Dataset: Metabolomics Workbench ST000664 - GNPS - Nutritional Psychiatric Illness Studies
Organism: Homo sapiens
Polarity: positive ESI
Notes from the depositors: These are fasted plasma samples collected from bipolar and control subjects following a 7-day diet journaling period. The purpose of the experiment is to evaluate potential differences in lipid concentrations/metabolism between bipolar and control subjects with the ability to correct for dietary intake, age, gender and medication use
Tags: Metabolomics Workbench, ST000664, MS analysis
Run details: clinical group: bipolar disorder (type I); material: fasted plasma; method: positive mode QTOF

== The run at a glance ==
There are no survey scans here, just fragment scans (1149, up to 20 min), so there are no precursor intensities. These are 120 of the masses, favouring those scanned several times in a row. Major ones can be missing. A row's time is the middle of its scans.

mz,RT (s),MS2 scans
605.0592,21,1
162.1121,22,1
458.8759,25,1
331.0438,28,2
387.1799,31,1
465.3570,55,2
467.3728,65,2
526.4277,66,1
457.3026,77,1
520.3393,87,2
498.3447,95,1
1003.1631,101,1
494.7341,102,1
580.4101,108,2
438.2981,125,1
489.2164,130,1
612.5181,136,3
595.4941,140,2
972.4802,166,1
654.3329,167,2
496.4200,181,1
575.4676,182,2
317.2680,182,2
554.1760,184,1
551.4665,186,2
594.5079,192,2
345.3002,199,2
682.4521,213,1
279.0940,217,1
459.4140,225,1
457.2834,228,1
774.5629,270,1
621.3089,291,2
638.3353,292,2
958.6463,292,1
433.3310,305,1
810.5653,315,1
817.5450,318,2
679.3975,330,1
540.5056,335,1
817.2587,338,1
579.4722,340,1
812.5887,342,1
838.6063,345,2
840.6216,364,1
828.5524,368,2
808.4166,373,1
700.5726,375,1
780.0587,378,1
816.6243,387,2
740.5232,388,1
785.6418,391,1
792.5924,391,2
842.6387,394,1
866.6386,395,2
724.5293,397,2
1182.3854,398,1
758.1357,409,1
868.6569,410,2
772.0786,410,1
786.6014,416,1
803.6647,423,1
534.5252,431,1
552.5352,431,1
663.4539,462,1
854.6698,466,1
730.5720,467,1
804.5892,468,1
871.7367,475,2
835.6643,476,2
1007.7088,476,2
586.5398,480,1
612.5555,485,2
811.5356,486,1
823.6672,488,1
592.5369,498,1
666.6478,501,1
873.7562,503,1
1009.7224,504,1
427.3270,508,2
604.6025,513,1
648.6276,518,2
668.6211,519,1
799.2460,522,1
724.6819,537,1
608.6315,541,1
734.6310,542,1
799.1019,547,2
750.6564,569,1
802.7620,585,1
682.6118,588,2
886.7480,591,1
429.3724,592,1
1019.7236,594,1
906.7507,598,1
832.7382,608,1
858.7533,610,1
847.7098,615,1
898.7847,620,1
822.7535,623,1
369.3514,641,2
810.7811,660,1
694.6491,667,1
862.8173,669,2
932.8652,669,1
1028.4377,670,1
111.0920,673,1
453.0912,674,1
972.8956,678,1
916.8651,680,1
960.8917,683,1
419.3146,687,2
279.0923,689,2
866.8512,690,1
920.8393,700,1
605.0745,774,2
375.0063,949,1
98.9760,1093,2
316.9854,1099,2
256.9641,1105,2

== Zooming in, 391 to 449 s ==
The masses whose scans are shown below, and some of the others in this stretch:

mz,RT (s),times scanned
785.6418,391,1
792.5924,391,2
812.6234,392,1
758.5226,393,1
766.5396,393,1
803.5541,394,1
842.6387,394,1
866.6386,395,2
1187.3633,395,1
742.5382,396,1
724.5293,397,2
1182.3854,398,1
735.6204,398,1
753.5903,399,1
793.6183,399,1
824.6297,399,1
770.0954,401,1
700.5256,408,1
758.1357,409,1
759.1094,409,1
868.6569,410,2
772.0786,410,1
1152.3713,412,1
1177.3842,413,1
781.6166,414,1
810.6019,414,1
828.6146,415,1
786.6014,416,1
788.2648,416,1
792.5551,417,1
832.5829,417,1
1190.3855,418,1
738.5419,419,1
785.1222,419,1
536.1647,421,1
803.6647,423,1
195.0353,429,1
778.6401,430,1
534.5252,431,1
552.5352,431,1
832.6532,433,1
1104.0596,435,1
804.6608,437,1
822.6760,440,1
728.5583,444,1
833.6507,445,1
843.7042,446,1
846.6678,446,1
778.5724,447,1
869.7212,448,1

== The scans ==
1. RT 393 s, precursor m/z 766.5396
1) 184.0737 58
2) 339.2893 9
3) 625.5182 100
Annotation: Ion formula C43H77NO8P+; adduct and structure open.

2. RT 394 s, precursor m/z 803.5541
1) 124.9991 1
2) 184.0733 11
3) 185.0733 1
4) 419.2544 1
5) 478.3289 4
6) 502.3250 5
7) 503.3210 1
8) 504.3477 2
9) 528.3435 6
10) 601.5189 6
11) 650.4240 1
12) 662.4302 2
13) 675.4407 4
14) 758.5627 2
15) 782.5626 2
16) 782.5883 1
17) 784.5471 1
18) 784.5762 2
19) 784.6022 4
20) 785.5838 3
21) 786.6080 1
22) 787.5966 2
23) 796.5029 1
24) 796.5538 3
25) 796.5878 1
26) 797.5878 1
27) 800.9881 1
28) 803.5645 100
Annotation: Tentatively the lipid PC 34:4;O2 (C42H76NO10P, [M+NH4]+). (p = 0.56).
Annotated peaks: 184.0733 C5H15NO4P+; 478.3289 C24H49NO6P+; 504.3477 C26H51NO6P+; 528.3435 C28H51NO6P+; 662.4302 C33H63N2O9P+•; 675.4407 C39H64O7P+; 803.5645 C42H80N2O10P+ (precursor)

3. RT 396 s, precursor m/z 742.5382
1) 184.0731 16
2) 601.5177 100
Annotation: Ion formula probably C41H77NO8P+. (p = 0.83).
Annotated peaks: 184.0731 C5H15NO4P+; 601.5177 C39H69O4+

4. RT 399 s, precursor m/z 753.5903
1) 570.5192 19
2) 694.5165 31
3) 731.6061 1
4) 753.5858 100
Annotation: Likely the lipid SM 36:1;O2 (C41H83N2O6P, [M+Na]+). (p = 0.90).
Annotated peaks: 694.5165 C38H74NNaO6P+ (loss of C3H9N); 753.5858 C41H83N2NaO6P+ (precursor)

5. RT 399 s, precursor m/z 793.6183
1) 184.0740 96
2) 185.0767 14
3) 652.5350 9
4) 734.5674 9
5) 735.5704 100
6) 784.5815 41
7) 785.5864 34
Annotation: Tentatively the lipid SM 41:5;O2 (C46H85N2O6P, [M+H]+). (p = 0.64).
Annotated peaks: 184.0740 C5H15NO4P+; 735.5704 C44H80O6P+ (loss of C2H6N2)

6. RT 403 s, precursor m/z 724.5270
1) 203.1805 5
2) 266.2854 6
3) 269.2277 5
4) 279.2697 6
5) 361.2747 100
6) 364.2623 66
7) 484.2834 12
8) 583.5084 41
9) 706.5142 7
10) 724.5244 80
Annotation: Tentatively the lipid PE O-36:5 (C41H74NO7P, [M+H]+). (p = 0.59).
Annotated peaks: 203.1805 C15H23+; 266.2854 C18H36N+; 269.2277 C20H29+; 279.2697 C19H35O+; 361.2747 C23H37O3+; 484.2834 C25H43NO6P+; 583.5084 C39H67O3+; 706.5142 C41H73NO6P+ (loss of H2O); 724.5244 C41H75NO7P+ (precursor)

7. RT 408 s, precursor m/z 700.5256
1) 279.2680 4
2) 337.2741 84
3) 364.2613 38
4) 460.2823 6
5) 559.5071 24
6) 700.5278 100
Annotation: Tentatively the lipid PE O-34:3 (C39H74NO7P, [M+H]+). (p = 0.58).
Annotated peaks: 279.2680 C19H35O+; 337.2741 C21H37O3+; 460.2823 C23H43NO6P+; 559.5071 C37H67O3+; 700.5278 C39H75NO7P+ (precursor)

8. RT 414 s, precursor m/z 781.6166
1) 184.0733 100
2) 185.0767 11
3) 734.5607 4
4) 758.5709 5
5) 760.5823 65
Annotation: Tentatively the lipid SM 40:4;O2 (C45H85N2O6P, [M+H]+). (p = 0.54).
Annotated peaks: 184.0733 C5H15NO4P+

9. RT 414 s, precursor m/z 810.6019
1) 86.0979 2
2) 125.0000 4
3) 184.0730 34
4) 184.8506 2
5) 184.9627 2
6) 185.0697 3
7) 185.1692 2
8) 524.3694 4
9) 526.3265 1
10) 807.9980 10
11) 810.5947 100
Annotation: Level 3: PC 38:4 | C46H84NO8P | [M+H]+.
Annotated peaks: 125.0000 C2H6O4P+; 184.0730 C5H15NO4P+; 524.3694 C26H55NO7P+; 526.3265 C28H49NO6P+; 810.5947 C46H85NO8P+ (precursor)

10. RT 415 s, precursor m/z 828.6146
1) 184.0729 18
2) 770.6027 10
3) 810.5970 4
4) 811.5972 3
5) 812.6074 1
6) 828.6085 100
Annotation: Tentatively the lipid PC 38:3;O (C46H86NO9P, [M+H]+). (p = 0.65).
Annotated peaks: 184.0729 C5H15NO4P+; 770.6027 C44H85NO7P+ (loss of C2H2O2); 810.5970 C46H85NO8P+ (loss of H2O); 828.6085 C46H87NO9P+ (precursor)

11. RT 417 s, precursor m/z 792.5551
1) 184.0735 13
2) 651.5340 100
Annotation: Ion formula C45H79NO8P+; adduct and structure open.

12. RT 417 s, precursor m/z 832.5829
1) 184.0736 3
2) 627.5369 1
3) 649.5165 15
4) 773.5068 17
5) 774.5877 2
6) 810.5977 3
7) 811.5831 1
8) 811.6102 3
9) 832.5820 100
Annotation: Appears at about the same time as scan 9, and together they fit one molecule, C46H84NO8P, as [M+H]+ there and [M+Na]+ here. The ion is then C46H84NNaO8P+.
Annotated peaks: 773.5068 C43H75NaO8P+ (loss of C3H9N); 832.5820 C46H84NNaO8P+ (precursor)

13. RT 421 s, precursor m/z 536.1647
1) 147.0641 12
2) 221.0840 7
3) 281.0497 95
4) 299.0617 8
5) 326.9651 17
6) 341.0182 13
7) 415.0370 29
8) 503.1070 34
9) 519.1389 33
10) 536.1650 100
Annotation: Reads as siloxane background ion. (p = 0.95)

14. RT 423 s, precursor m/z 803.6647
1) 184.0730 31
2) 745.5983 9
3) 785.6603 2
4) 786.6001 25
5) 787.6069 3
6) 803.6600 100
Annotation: Ion C45H92N2O7P+, likely [M+H]+ of C45H91N2O7P; structure open. (p = 0.75).
Annotated peaks: 184.0730 C5H15NO4P+; 803.6600 C45H92N2O7P+ (precursor)

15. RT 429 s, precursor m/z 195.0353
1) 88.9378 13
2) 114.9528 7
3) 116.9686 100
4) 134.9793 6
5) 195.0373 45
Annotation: Reads as inorganic or metal-containing ion. (p = 0.80)

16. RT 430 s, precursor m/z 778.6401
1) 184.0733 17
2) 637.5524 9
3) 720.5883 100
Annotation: Tentatively the lipid SM 37:1;O3 (C42H85N2O7P, [M+NH4]+). A better scan would help confirm this. (p = 0.69).
Annotated peaks: 637.5524 C36H78O6P+; 720.5883 C40H83NO7P+ (loss of C2H6N2)

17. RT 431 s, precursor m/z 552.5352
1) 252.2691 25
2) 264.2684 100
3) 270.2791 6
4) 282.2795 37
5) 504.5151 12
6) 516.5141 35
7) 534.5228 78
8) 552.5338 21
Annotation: Lipid: Cer 18:1;O2/17:0 (C35H69NO3, [M+H]+).
Annotated peaks: 252.2691 C17H34N+; 264.2684 C18H34N+; 270.2791 C17H36NO+; 282.2795 C18H36NO+; 504.5151 C34H66NO+ (loss of CH4O2); 516.5141 C35H66NO+ (loss of 2 H2O); 534.5228 C35H68NO2+ (loss of H2O); 552.5338 C35H70NO3+ (precursor)

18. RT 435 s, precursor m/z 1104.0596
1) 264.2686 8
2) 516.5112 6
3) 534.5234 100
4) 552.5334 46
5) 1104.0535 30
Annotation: Appears at about the same time as scan 17, and the two masses fit one molecule, C35H69NO3, as [M+H]+ there and [2M+H]+ here. So this ion is probably C70H139N2O6+.

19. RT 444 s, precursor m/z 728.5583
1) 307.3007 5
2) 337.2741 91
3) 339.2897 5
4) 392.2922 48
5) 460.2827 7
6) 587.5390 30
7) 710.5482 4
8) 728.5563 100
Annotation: Tentatively the lipid PE O-36:3 (C41H78NO7P, [M+H]+). (p = 0.52).
Annotated peaks: 307.3007 C21H39O+; 337.2741 C21H37O3+; 339.2897 C21H39O3+; 392.2922 C20H43NO4P+; 460.2827 C23H43NO6P+; 587.5390 C39H71O3+; 710.5482 C41H77NO6P+ (loss of H2O); 728.5563 C41H79NO7P+ (precursor)

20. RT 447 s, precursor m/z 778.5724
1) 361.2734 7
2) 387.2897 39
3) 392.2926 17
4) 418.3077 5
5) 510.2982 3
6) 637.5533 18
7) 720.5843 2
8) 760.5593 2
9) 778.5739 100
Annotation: Tentatively the lipid PE O-40:6 (C45H80NO7P, [M+H]+). (p = 0.55).
Annotated peaks: 361.2734 C23H37O3+; 387.2897 C25H39O3+; 418.3077 C22H45NO4P+; 510.2982 C27H45NO6P+; 778.5739 C45H81NO7P+ (precursor)

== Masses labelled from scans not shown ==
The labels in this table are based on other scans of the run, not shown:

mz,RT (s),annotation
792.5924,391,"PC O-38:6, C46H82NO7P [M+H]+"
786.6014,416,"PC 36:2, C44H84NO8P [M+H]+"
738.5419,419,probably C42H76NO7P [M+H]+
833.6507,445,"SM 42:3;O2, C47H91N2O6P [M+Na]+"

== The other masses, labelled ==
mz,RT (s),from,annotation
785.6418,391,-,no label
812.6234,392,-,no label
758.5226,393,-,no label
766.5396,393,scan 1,probably C43H77NO8P+
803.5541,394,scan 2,"tentatively PC 34:4;O2, C42H76NO10P [M+NH4]+"
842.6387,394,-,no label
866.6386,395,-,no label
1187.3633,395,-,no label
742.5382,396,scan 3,tentatively C41H77NO8P+
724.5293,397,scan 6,"tentatively PE O-36:5, C41H74NO7P [M+H]+"
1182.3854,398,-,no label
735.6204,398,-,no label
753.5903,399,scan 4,"likely SM 36:1;O2, C41H83N2O6P [M+Na]+"
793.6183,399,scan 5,"tentatively SM 41:5;O2, C46H85N2O6P [M+H]+"
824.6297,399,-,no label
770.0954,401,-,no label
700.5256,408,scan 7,"tentatively PE O-34:3, C39H74NO7P [M+H]+"
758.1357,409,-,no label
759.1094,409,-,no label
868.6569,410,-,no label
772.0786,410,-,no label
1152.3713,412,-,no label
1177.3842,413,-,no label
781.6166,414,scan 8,"tentatively SM 40:4;O2, C45H85N2O6P [M+H]+"
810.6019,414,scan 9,"PC 38:4, C46H84NO8P [M+H]+"
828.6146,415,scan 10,"tentatively PC 38:3;O, C46H86NO9P [M+H]+"
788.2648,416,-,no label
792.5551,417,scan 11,probably C45H79NO8P+
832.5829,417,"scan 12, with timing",probably [M+Na]+ of the molecule that gives 810.6019 (PC 38:4)
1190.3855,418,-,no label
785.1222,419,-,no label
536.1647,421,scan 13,probably a siloxane background ion
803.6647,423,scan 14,probably C45H91N2O7P [M+H]+
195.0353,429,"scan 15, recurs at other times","probably an inorganic or metal-containing ion (perhaps background, or a peak's tail)"
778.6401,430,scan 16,"tentatively SM 37:1;O3, C42H85N2O7P [M+NH4]+"
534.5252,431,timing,probably [M+H-H2O]+ of the molecule that gives 552.5352 (Cer 18:1;O2/17:0)
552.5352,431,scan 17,"Cer 18:1;O2/17:0, C35H69NO3 [M+H]+"
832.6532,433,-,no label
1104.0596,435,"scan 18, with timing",probably [2M+H]+ of the molecule that gives 552.5352 (Cer 18:1;O2/17:0)
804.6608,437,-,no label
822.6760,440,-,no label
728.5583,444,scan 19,"tentatively PE O-36:3, C41H78NO7P [M+H]+"
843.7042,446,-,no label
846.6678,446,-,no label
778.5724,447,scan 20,"tentatively PE O-40:6, C45H80NO7P [M+H]+"
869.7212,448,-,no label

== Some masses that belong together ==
- At 414 s, 2 masses probably come from one molecule, PC 38:4 (C46H84NO8P): 810.6019 [M+H]+ and 832.5829 [M+Na]+.
- At 431 s, 3 masses probably come from one molecule, Cer 18:1;O2/17:0 (C35H69NO3): 552.5352 [M+H]+, 534.5252 [M+H-H2O]+ and 1104.0596 [2M+H]+.